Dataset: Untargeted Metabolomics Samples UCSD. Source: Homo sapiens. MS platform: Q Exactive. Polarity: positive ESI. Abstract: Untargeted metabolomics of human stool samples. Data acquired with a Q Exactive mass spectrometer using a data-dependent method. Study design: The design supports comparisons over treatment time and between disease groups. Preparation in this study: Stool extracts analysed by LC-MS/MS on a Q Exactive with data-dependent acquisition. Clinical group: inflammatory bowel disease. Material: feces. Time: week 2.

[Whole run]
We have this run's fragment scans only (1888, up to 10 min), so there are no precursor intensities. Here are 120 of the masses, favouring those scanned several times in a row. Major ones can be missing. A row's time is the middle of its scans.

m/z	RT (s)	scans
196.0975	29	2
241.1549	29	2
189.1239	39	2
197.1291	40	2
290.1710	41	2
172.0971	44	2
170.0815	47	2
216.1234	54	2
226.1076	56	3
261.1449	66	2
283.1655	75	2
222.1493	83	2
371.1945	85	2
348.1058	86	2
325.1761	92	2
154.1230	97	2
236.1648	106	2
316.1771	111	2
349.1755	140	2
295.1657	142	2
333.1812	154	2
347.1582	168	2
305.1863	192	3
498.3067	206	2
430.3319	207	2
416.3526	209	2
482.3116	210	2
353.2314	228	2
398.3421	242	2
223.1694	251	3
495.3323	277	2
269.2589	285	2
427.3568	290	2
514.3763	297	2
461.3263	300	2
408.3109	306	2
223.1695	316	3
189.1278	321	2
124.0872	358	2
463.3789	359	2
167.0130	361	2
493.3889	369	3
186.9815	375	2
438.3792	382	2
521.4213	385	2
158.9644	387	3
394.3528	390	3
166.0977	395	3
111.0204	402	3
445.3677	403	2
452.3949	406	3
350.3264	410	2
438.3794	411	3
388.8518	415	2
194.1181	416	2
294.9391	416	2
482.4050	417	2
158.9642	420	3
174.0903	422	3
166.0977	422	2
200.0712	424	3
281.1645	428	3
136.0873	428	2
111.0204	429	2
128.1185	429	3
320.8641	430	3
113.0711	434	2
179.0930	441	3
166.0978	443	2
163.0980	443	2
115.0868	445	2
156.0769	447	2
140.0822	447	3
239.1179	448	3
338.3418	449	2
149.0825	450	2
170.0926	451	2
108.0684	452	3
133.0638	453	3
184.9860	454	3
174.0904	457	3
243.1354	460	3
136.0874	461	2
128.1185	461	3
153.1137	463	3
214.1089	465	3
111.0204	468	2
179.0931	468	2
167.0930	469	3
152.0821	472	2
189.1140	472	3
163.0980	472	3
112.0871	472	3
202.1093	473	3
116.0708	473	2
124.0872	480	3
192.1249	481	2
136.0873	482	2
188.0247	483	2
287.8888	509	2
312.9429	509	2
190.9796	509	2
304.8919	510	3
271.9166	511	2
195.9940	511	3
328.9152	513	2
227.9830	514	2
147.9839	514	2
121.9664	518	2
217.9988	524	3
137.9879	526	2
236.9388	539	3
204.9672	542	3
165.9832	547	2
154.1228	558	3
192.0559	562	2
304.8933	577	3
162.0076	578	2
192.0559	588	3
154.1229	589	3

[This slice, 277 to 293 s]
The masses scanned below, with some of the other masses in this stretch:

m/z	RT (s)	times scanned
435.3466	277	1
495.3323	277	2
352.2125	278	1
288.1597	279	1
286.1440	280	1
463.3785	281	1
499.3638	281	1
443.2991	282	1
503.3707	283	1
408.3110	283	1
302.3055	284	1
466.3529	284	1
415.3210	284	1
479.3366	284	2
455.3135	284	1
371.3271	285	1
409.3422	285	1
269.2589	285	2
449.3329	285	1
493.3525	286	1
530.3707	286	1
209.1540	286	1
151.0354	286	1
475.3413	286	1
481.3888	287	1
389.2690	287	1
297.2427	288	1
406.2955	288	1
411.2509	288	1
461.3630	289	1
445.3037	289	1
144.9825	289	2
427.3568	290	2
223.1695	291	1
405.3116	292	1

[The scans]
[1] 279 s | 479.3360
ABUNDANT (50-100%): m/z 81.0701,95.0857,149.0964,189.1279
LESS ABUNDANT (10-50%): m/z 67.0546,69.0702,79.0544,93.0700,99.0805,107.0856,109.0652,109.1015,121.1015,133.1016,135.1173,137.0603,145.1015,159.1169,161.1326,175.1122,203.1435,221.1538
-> The ion is C28H47O6+. Estimated probability 0.99.
Fragment ions:
- m/z 67.0546 C5H7+
- m/z 69.0702 C5H9+
- m/z 79.0544 C6H7+
- m/z 81.0701 C6H9+
- m/z 93.0700 C7H9+
- m/z 95.0857 C7H11+
- m/z 99.0805 C6H11O+
- m/z 107.0856 C8H11+
- m/z 109.0652 C7H9O+
- m/z 109.1015 C8H13+
- m/z 121.1015 C9H13+
- m/z 133.1016 C10H13+
- m/z 135.1173 C10H15+
- m/z 137.0603 C8H9O2+
- m/z 145.1015 C11H13+
- m/z 149.0964 C10H13O+
- m/z 159.1169 C12H15+
- m/z 161.1326 C12H17+
- m/z 175.1122 C12H15O+
- m/z 189.1279 C13H17O+
- m/z 203.1435 C14H19O+
- m/z 221.1538 C14H21O2+

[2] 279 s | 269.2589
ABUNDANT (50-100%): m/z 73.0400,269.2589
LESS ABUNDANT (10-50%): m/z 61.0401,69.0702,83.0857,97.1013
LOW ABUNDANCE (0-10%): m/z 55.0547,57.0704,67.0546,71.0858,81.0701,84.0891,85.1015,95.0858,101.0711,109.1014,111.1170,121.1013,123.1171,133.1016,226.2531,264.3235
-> C16H33N2O+; most likely C16H32N2O as [M+H]+. No structure assigned. Estimated probability 0.80.
Fragment ions:
- m/z 55.0547 C4H7+
- m/z 57.0704 C4H9+
- m/z 67.0546 C5H7+
- m/z 69.0702 C5H9+
- m/z 71.0858 C5H11+ (loss of C11H22N2O)
- m/z 73.0400 C2H5N2O+ (loss of C14H28)
- m/z 81.0701 C6H9+ (loss of C10H24N2O)
- m/z 83.0857 C6H11+ (loss of C10H22N2O)
- m/z 97.1013 C7H13+ (loss of C9H20N2O)
- m/z 109.1014 C8H13+ (loss of C8H20N2O)
- m/z 111.1170 C8H15+ (loss of C8H18N2O)
- m/z 226.2531 C15H32N+ (loss of HNCO)
- m/z 269.2589 C16H33N2O+ (precursor)

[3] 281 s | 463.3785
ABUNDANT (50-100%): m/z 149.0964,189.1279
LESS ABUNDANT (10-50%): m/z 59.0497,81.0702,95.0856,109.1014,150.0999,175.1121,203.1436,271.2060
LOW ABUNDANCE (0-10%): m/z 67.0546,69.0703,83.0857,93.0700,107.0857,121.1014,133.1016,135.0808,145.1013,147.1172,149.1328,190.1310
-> C29H51O4+; most likely C29H50O4 as [M+H]+. No structure assigned. Estimated probability 0.85.
Fragment ions:
- m/z 59.0497 C3H7O+
- m/z 67.0546 C5H7+
- m/z 69.0703 C5H9+
- m/z 81.0702 C6H9+
- m/z 83.0857 C6H11+
- m/z 93.0700 C7H9+
- m/z 95.0856 C7H11+
- m/z 107.0857 C8H11+
- m/z 109.1014 C8H13+
- m/z 121.1014 C9H13+
- m/z 133.1016 C10H13+
- m/z 135.0808 C9H11O+
- m/z 145.1013 C11H13+
- m/z 147.1172 C11H15+
- m/z 149.0964 C10H13O+
- m/z 149.1328 C11H17+
- m/z 175.1121 C12H15O+
- m/z 189.1279 C13H17O+
- m/z 203.1436 C14H19O+

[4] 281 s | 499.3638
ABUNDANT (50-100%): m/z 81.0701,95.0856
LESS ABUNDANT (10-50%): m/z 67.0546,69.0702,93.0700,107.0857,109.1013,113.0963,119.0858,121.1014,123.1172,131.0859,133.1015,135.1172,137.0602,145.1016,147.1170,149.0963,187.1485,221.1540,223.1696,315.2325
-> Candidate ion formulas, none certain: C28H51O7+ 0.88. Top candidate: [M+H]+ of C28H50O7. Assuming C28H51O7+: peaks explained: 223.1696 C14H23O2+, 221.1540 C14H21O2+, 187.1485 C14H19+, 149.0963 C10H13O+, 147.1170 C11H15+, 145.1016 C11H13+, 137.0602 C8H9O2+, 135.1172 C10H15+, 133.1015 C10H13+, 131.0859 C10H11+, 123.1172 C9H15+, 121.1014 C9H13+, 119.0858 C9H11+, 113.0963 C7H13O+, 109.1013 C8H13+, 107.0857 C8H11+, 95.0856 C7H11+, 93.0700 C7H9+, 81.0701 C6H9+, 69.0702 C5H9+, 67.0546 C5H7+. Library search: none.

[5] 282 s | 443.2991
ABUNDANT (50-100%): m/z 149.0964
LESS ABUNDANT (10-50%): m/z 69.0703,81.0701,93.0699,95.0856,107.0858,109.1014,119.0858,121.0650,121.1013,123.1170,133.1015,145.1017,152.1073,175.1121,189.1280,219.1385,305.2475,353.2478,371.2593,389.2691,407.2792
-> Losses from the precursor: 2 H2O to 407.2792. Fragments with one fitting formula: 152.1073 C9H14NO+, 149.0964 C10H13O+, 145.1017 C11H13+, 133.1015 C10H13+, 123.1170 C9H15+, 121.1013 C9H13+, 121.0650 C8H9O+, 119.0858 C9H11+, 109.1014 C8H13+, 107.0858 C8H11+, 95.0856 C7H11+, 93.0699 C7H9+, 81.0701 C6H9+, 69.0703 C5H9+. No formula scored well. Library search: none.

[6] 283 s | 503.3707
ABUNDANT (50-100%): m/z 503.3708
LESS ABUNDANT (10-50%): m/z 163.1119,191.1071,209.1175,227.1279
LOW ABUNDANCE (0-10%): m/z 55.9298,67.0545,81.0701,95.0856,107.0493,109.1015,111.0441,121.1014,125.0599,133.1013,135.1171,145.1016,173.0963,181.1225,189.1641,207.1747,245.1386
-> Best ion formula, uncertain: C29H52NaO5+. Another ion of the same compound would help confirm this. Estimated probability 0.55.
Fragment ions:
- m/z 67.0545 C5H7+
- m/z 81.0701 C6H9+
- m/z 95.0856 C7H11+
- m/z 107.0493 C7H7O+
- m/z 109.1015 C8H13+
- m/z 111.0441 C6H7O2+
- m/z 121.1014 C9H13+
- m/z 125.0599 C7H9O2+
- m/z 133.1013 C10H13+
- m/z 135.1171 C10H15+
- m/z 145.1016 C11H13+
- m/z 163.1119 C11H15O+
- m/z 173.0963 C12H13O+
- m/z 181.1225 C11H17O2+
- m/z 189.1641 C14H21+
- m/z 191.1071 C12H15O2+
- m/z 207.1747 C14H23O+
- m/z 209.1175 C12H17O3+
- m/z 227.1279 C12H19O4+
- m/z 245.1386 C12H21O5+
- m/z 503.3708 C29H52NaO5+ (precursor)

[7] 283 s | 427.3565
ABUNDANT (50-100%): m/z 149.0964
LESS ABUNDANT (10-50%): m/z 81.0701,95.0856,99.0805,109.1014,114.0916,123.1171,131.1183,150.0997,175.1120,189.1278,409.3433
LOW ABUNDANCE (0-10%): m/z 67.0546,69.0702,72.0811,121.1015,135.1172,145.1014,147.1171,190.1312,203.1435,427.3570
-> C29H47O2+; most likely C29H46O2 as [M+H]+. No structure assigned. Estimated probability 0.80. Class: Prenol lipids.
Chance of each structure for C29H46O2 [M+H]+:
- CC(C)=CCCC(C)=CCCC(C)CCCC1(C)CCc2c(C)c(O)c(C)c(C)c2O1 0.14
- CC(=CCCC1(C)CCc2c(C)cc(C)c(C)c2O1)CCC=C(C)CCCC(C)CO (in silico) 0.09
- something else 0.77
Fragment ions:
- m/z 67.0546 C5H7+
- m/z 69.0702 C5H9+
- m/z 81.0701 C6H9+
- m/z 95.0856 C7H11+
- m/z 99.0805 C6H11O+
- m/z 109.1014 C8H13+
- m/z 121.1015 C9H13+
- m/z 123.1171 C9H15+
- m/z 135.1172 C10H15+
- m/z 145.1014 C11H13+
- m/z 147.1171 C11H15+
- m/z 149.0964 C10H13O+
- m/z 175.1120 C12H15O+
- m/z 189.1278 C13H17O+
- m/z 203.1435 C14H19O+
- m/z 427.3570 C29H47O2+ (precursor)

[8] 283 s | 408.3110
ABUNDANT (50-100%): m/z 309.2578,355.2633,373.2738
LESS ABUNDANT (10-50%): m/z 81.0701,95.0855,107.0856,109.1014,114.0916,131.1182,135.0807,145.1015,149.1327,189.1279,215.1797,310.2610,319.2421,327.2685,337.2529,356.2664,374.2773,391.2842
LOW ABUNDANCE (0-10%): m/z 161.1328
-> The ion is C24H42NO4+. Estimated probability 1.00.
Fragment ions:
- m/z 81.0701 C6H9+
- m/z 95.0855 C7H11+
- m/z 107.0856 C8H11+
- m/z 109.1014 C8H13+
- m/z 135.0807 C9H11O+
- m/z 145.1015 C11H13+
- m/z 149.1327 C11H17+
- m/z 161.1328 C12H17+
- m/z 189.1279 C13H17O+
- m/z 215.1797 C16H23+ (loss of C8H19NO4)
- m/z 309.2578 C23H33+
- m/z 319.2421 C24H31+
- m/z 327.2685 C23H35O+
- m/z 337.2529 C24H33O+
- m/z 355.2633 C24H35O2+ (loss of 2 H2O + NH3)
- m/z 373.2738 C24H37O3+ (loss of H2O + NH3)
- m/z 391.2842 C24H39O4+ (loss of NH3)

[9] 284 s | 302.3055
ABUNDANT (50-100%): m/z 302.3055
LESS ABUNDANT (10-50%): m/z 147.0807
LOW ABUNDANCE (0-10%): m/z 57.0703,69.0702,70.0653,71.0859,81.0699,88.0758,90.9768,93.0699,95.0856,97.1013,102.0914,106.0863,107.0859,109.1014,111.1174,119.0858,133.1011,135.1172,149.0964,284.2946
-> The ion is C18H40NO2+. Estimated probability 1.00.
Fragment ions:
- m/z 57.0703 C4H9+
- m/z 69.0702 C5H9+
- m/z 71.0859 C5H11+
- m/z 81.0699 C6H9+
- m/z 93.0699 C7H9+
- m/z 95.0856 C7H11+
- m/z 97.1013 C7H13+
- m/z 107.0859 C8H11+
- m/z 109.1014 C8H13+
- m/z 111.1174 C8H15+
- m/z 135.1172 C10H15+
- m/z 284.2946 C18H38NO+ (loss of H2O)
- m/z 302.3055 C18H40NO2+ (precursor)

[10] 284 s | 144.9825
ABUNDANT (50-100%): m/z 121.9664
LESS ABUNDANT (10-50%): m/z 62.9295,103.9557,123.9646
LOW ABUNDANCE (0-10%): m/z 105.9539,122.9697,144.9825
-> Likely inorganic or metal-containing ion. Estimated probability 0.80.

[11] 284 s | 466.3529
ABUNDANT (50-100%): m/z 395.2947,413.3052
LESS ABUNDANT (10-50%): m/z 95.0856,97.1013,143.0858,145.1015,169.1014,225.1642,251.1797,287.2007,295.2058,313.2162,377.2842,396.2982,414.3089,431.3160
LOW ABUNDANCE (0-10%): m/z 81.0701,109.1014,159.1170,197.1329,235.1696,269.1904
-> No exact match. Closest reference: trihydroxycholestanoic acid, CC(CCCC(C)C1CCC2C3C(O)CC4CC(O)CCC4(C)C3CC(O)C12C)C(=O)O ([M+NH4]+ 468.3684), shifted by -2.0157 (-H2). (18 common, 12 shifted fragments) So [M+NH4]+ of C27H44O5. The link is tentative.
Fragment ions:
- m/z 81.0701 C6H9+
- m/z 95.0856 C7H11+
- m/z 97.1013 C7H13+
- m/z 109.1014 C8H13+
- m/z 143.0858 C11H11+
- m/z 145.1015 C11H13+
- m/z 159.1170 C12H15+
- m/z 169.1014 C13H13+
- m/z 197.1329 C15H17+
- m/z 225.1642 C17H21+
- m/z 235.1696 C15H23O2+
- m/z 251.1797 C19H23+
- m/z 377.2842 C27H37O+
- m/z 395.2947 C27H39O2+
- m/z 413.3052 C27H41O3+ (loss of 2 H2O + NH3)
- m/z 431.3160 C27H43O4+ (loss of H2O + NH3)

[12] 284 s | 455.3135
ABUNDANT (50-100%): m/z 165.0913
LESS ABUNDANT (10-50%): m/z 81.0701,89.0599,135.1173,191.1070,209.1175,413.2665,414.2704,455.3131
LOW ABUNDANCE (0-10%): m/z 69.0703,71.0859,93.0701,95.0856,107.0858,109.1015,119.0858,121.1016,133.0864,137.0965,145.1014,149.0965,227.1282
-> Losses from the precursor: C3H6 to 413.2665. Fragments with one fitting formula: 149.0965 C10H13O+, 137.0965 C9H13O+, 135.1173 C10H15+, 133.0864 C6H13O3+, 121.1016 C9H13+, 119.0858 C9H11+, 109.1015 C8H13+, 107.0858 C8H11+, 95.0856 C7H11+, 93.0701 C7H9+, 89.0599 C4H9O2+, 81.0701 C6H9+, 71.0859 C5H11+, 69.0703 C5H9+. Candidate ion formulas, none certain: C22H48O7P+ 0.16. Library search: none.

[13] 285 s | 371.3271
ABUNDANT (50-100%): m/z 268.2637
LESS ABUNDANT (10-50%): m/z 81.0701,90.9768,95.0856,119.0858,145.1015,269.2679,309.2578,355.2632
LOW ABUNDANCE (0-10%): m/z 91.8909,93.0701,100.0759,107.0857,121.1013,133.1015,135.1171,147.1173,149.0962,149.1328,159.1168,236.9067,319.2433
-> The ion is C21H43N2O3+. Estimated probability 1.00.
Fragment ions:
- m/z 81.0701 C6H9+
- m/z 93.0701 C7H9+
- m/z 95.0856 C7H11+
- m/z 100.0759 C5H10NO+
- m/z 107.0857 C8H11+
- m/z 119.0858 C9H11+
- m/z 121.1013 C9H13+
- m/z 133.1015 C10H13+
- m/z 135.1171 C10H15+
- m/z 145.1015 C11H13+
- m/z 147.1173 C11H15+
- m/z 149.0962 C10H13O+
- m/z 149.1328 C11H17+
- m/z 159.1168 C12H15+
- m/z 268.2637 C17H34NO+ (loss of C4H9NO2)

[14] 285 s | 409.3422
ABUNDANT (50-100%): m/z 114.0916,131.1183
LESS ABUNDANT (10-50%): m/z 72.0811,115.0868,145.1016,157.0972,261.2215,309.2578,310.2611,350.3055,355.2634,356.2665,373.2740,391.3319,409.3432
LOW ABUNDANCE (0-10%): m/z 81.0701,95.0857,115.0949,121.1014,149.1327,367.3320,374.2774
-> Best ion formula, uncertain: C24H45N2O3+. This scan alone may not settle the call. Estimated probability 0.67.
Fragment ions:
- m/z 72.0811 C4H10N+
- m/z 81.0701 C6H9+
- m/z 95.0857 C7H11+
- m/z 114.0916 C6H12NO+
- m/z 115.0868 C5H11N2O+
- m/z 121.1014 C9H13+
- m/z 131.1183 C6H15N2O+
- m/z 145.1016 C11H13+
- m/z 149.1327 C11H17+
- m/z 157.0972 C7H13N2O2+
- m/z 261.2215 C18H29O+ (loss of C6H16N2O2)
- m/z 309.2578 C23H33+
- m/z 350.3055 C22H40NO2+ (loss of C2H5NO)
- m/z 367.3320 C22H43N2O2+ (loss of C2H2O)
- m/z 391.3319 C24H43N2O2+ (loss of H2O)
- m/z 409.3432 C24H45N2O3+ (precursor)

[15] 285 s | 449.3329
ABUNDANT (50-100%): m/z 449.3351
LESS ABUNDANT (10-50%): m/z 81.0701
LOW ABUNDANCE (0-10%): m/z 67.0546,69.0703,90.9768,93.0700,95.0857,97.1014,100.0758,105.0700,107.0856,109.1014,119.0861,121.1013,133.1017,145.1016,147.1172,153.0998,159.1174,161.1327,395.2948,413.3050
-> Fragments with one fitting formula: 161.1327 C12H17+, 159.1174 C12H15+, 147.1172 C11H15+, 145.1016 C11H13+, 133.1017 C10H13+, 121.1013 C9H13+, 119.0861 C9H11+, 109.1014 C8H13+, 107.0856 C8H11+, 105.0700 C8H9+, 100.0758 C5H10NO+, 97.1014 C7H13+, 95.0857 C7H11+, 93.0700 C7H9+, 81.0701 C6H9+, 69.0703 C5H9+, 67.0546 C5H7+. No formula scored well. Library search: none.

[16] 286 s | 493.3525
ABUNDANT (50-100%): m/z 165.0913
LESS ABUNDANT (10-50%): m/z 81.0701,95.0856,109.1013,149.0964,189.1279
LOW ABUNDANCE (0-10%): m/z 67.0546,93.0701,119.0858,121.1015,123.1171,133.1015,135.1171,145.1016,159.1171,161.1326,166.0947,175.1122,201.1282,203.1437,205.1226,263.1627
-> The ion is C29H49O6+. Estimated probability 0.98. Class: Prenol lipids.
Fragment ions:
- m/z 67.0546 C5H7+
- m/z 81.0701 C6H9+
- m/z 93.0701 C7H9+
- m/z 95.0856 C7H11+
- m/z 109.1013 C8H13+
- m/z 119.0858 C9H11+
- m/z 121.1015 C9H13+
- m/z 123.1171 C9H15+
- m/z 133.1015 C10H13+
- m/z 135.1171 C10H15+
- m/z 145.1016 C11H13+
- m/z 149.0964 C10H13O+
- m/z 159.1171 C12H15+
- m/z 161.1326 C12H17+
- m/z 165.0913 C10H13O2+
- m/z 175.1122 C12H15O+
- m/z 189.1279 C13H17O+
- m/z 201.1282 C14H17O+
- m/z 203.1437 C14H19O+
- m/z 205.1226 C13H17O2+

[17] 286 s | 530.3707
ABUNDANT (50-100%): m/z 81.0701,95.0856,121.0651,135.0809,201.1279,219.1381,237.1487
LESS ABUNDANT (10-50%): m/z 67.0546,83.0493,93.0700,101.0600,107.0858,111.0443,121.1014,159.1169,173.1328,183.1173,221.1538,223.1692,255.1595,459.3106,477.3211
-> Best ion formula, uncertain: C28H52NO8+. Another ion of the same compound would help confirm this. Estimated probability 0.58.
Fragment ions:
- m/z 67.0546 C5H7+
- m/z 81.0701 C6H9+
- m/z 83.0493 C5H7O+
- m/z 93.0700 C7H9+
- m/z 95.0856 C7H11+
- m/z 101.0600 C5H9O2+
- m/z 107.0858 C8H11+
- m/z 111.0443 C6H7O2+
- m/z 121.0651 C8H9O+
- m/z 121.1014 C9H13+
- m/z 135.0809 C9H11O+
- m/z 159.1169 C12H15+
- m/z 173.1328 C13H17+
- m/z 183.1173 C14H15+
- m/z 201.1279 C14H17O+
- m/z 219.1381 C14H19O2+
- m/z 221.1538 C14H21O2+
- m/z 223.1692 C14H23O2+
- m/z 237.1487 C14H21O3+
- m/z 255.1595 C14H23O4+
- m/z 459.3106 C28H43O5+
- m/z 477.3211 C28H45O6+ (loss of 2 H2O + NH3)

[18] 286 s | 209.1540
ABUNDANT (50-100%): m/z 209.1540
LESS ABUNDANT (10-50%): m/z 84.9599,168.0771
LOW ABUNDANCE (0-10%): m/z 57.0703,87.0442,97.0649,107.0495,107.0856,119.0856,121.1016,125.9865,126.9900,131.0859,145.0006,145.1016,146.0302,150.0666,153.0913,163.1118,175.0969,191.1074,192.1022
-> Best ion formula, uncertain: C13H21O2+. The call may need more than this one scan.

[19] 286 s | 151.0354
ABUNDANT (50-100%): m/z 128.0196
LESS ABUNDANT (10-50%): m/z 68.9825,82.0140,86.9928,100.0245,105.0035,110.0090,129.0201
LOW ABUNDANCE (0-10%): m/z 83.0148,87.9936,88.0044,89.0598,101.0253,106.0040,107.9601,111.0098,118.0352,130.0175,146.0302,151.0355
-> Likely magnesium adduct ion: MgC5H7N2O2+. Estimated probability 0.79.

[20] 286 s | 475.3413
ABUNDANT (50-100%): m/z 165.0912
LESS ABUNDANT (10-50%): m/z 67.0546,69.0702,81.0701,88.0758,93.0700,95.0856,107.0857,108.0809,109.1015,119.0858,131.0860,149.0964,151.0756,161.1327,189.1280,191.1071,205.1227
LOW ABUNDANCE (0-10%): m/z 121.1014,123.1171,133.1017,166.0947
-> The ion is C29H47O5+. Estimated probability 0.96.
Fragment ions:
- m/z 67.0546 C5H7+
- m/z 69.0702 C5H9+
- m/z 81.0701 C6H9+
- m/z 93.0700 C7H9+
- m/z 95.0856 C7H11+
- m/z 107.0857 C8H11+
- m/z 109.1015 C8H13+
- m/z 119.0858 C9H11+
- m/z 121.1014 C9H13+
- m/z 123.1171 C9H15+
- m/z 131.0860 C10H11+
- m/z 133.1017 C10H13+
- m/z 149.0964 C10H13O+
- m/z 151.0756 C9H11O2+
- m/z 161.1327 C12H17+
- m/z 165.0912 C10H13O2+
- m/z 189.1280 C13H17O+
- m/z 191.1071 C12H15O2+
- m/z 205.1227 C13H17O2+

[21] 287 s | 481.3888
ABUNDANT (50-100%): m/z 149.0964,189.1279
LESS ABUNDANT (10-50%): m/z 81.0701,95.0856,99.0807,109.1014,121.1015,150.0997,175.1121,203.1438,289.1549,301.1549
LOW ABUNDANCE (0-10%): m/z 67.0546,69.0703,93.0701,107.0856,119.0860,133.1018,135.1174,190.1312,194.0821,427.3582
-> Best ion formula, uncertain: C29H53O5+. This scan alone may not settle the call. Estimated probability 0.69.
Fragment ions:
- m/z 67.0546 C5H7+
- m/z 69.0703 C5H9+
- m/z 81.0701 C6H9+
- m/z 93.0701 C7H9+
- m/z 95.0856 C7H11+
- m/z 99.0807 C6H11O+
- m/z 107.0856 C8H11+
- m/z 109.1014 C8H13+
- m/z 119.0860 C9H11+
- m/z 121.1015 C9H13+
- m/z 133.1018 C10H13+
- m/z 135.1174 C10H15+
- m/z 149.0964 C10H13O+
- m/z 175.1121 C12H15O+
- m/z 189.1279 C13H17O+
- m/z 203.1438 C14H19O+
- m/z 427.3582 C29H47O2+ (loss of 3 H2O)

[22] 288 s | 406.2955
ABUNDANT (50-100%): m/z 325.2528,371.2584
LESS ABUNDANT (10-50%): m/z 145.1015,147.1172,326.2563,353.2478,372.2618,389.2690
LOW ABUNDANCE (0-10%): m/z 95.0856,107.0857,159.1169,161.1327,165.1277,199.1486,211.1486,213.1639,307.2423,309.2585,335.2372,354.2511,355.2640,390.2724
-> The ion is C24H40NO4+. Estimated probability 1.00. Class: Steroids and steroid derivatives.
Fragment ions:
- m/z 145.1015 C11H13+
- m/z 147.1172 C11H15+
- m/z 161.1327 C12H17+
- m/z 165.1277 C11H17O+
- m/z 211.1486 C16H19+
- m/z 307.2423 C23H31+
- m/z 309.2585 C23H33+
- m/z 325.2528 C23H33O+
- m/z 335.2372 C24H31O+
- m/z 353.2478 C24H33O2+ (loss of 2 H2O + NH3)
- m/z 371.2584 C24H35O3+ (loss of H2O + NH3)
- m/z 389.2690 C24H37O4+ (loss of NH3)

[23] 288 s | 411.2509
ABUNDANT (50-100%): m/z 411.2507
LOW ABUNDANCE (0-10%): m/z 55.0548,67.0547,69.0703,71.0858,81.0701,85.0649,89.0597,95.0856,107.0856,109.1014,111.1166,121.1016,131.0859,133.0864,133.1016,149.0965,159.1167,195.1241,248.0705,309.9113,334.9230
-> Best ion formula, uncertain: C24H36NaO4+. Estimated probability 0.60.
Fragment ions:
- m/z 55.0548 C4H7+
- m/z 67.0547 C5H7+
- m/z 69.0703 C5H9+
- m/z 71.0858 C5H11+
- m/z 81.0701 C6H9+
- m/z 85.0649 C5H9O+
- m/z 95.0856 C7H11+
- m/z 107.0856 C8H11+
- m/z 109.1014 C8H13+
- m/z 111.1166 C8H15+
- m/z 121.1016 C9H13+
- m/z 131.0859 C10H11+
- m/z 133.1016 C10H13+
- m/z 149.0965 C10H13O+
- m/z 159.1167 C12H15+
- m/z 411.2507 C24H36NaO4+ (precursor)

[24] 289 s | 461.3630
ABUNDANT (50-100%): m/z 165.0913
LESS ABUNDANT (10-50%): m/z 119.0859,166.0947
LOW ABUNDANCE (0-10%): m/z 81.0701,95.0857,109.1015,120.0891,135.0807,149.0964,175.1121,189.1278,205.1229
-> The ion is C29H49O4+. Estimated probability 0.97. Class: Prenol lipids.
Fragment ions:
- m/z 119.0859 C9H11+
- m/z 149.0964 C10H13O+
- m/z 165.0913 C10H13O2+

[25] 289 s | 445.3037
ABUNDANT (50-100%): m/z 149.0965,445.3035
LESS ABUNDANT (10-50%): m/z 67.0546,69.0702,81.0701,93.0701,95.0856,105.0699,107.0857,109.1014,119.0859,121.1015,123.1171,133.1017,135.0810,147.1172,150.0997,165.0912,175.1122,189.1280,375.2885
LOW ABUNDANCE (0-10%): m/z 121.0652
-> Best ion formula, uncertain: C24H42N2NaO4+. Another ion of the same compound would help confirm this. Estimated probability 0.76.
Fragment ions:
- m/z 67.0546 C5H7+
- m/z 69.0702 C5H9+
- m/z 81.0701 C6H9+
- m/z 93.0701 C7H9+
- m/z 95.0856 C7H11+
- m/z 105.0699 C8H9+
- m/z 107.0857 C8H11+
- m/z 109.1014 C8H13+
- m/z 119.0859 C9H11+
- m/z 121.0652 C8H9O+
- m/z 121.1015 C9H13+
- m/z 123.1171 C9H15+
- m/z 133.1017 C10H13+
- m/z 135.0810 C9H11O+
- m/z 147.1172 C11H15+
- m/z 149.0965 C10H13O+
- m/z 165.0912 C10H13O2+
- m/z 175.1122 C12H15O+
- m/z 189.1280 C13H17O+
- m/z 375.2885 C22H40NaO3+ (loss of C2H2N2O)
- m/z 445.3035 C24H42N2NaO4+ (precursor)

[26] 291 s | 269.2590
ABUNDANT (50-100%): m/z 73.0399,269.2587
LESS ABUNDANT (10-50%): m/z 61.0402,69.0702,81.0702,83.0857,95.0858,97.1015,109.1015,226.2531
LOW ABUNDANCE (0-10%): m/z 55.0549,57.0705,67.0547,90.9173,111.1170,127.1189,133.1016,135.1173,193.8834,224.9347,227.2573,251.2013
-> C16H33N2O+; most likely C16H32N2O as [M+H]+. No structure assigned. Estimated probability 0.78.
Fragment ions:
- m/z 55.0549 C4H7+
- m/z 57.0705 C4H9+
- m/z 67.0547 C5H7+
- m/z 69.0702 C5H9+
- m/z 73.0399 C2H5N2O+ (loss of C14H28)
- m/z 81.0702 C6H9+ (loss of C10H24N2O)
- m/z 83.0857 C6H11+ (loss of C10H22N2O)
- m/z 95.0858 C7H11+ (loss of C9H22N2O)
- m/z 97.1015 C7H13+ (loss of C9H20N2O)
- m/z 109.1015 C8H13+ (loss of C8H20N2O)
- m/z 111.1170 C8H15+ (loss of C8H18N2O)
- m/z 133.1016 C10H13+
- m/z 135.1173 C10H15+
- m/z 226.2531 C15H32N+ (loss of HNCO)
- m/z 269.2587 C16H33N2O+ (precursor)

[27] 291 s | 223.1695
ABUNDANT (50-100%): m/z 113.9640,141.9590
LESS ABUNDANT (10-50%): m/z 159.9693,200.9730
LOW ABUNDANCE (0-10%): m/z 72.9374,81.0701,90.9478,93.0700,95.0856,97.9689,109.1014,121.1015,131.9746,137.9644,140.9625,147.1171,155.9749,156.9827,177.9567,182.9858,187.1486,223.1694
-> C14H23O2+; most likely C14H22O2 as [M+H]+. No structure assigned. Some main peaks are unassigned, so the spectrum may be mixed.

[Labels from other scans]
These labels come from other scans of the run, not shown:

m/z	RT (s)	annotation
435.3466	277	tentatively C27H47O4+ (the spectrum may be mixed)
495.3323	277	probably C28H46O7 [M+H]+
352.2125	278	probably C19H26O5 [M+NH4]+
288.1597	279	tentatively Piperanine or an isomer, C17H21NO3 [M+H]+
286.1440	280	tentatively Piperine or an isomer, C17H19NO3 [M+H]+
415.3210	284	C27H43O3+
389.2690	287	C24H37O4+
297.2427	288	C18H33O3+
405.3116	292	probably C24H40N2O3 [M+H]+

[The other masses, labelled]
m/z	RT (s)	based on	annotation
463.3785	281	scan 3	probably C29H50O4 [M+H]+
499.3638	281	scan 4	unlabelled
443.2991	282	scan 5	unlabelled
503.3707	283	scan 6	tentatively C29H52NaO5+
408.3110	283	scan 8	C24H42NO4+
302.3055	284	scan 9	C18H40NO2+
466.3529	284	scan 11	probably C27H44O5 [M+NH4]+
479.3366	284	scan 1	C28H47O6+
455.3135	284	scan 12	unlabelled
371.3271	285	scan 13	C21H43N2O3+
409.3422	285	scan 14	tentatively C24H45N2O3+
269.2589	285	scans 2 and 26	probably C16H32N2O [M+H]+
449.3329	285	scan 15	unlabelled
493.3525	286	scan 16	C29H49O6+
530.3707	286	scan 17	tentatively C28H52NO8+
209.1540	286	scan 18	tentatively C13H21O2+
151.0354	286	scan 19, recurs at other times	probably a magnesium adduct ion (perhaps background, or a peak's tail)
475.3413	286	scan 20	C29H47O5+
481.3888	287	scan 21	tentatively C29H53O5+
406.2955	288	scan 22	C24H40NO4+
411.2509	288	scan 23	tentatively C24H36NaO4+
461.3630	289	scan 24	C29H49O4+
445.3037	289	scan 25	tentatively C24H42N2NaO4+
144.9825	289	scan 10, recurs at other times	probably an inorganic or metal-containing ion (perhaps background, or a peak's tail)
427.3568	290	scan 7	probably C29H46O2 [M+H]+
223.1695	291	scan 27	probably C14H22O2 [M+H]+ (the spectrum may be mixed)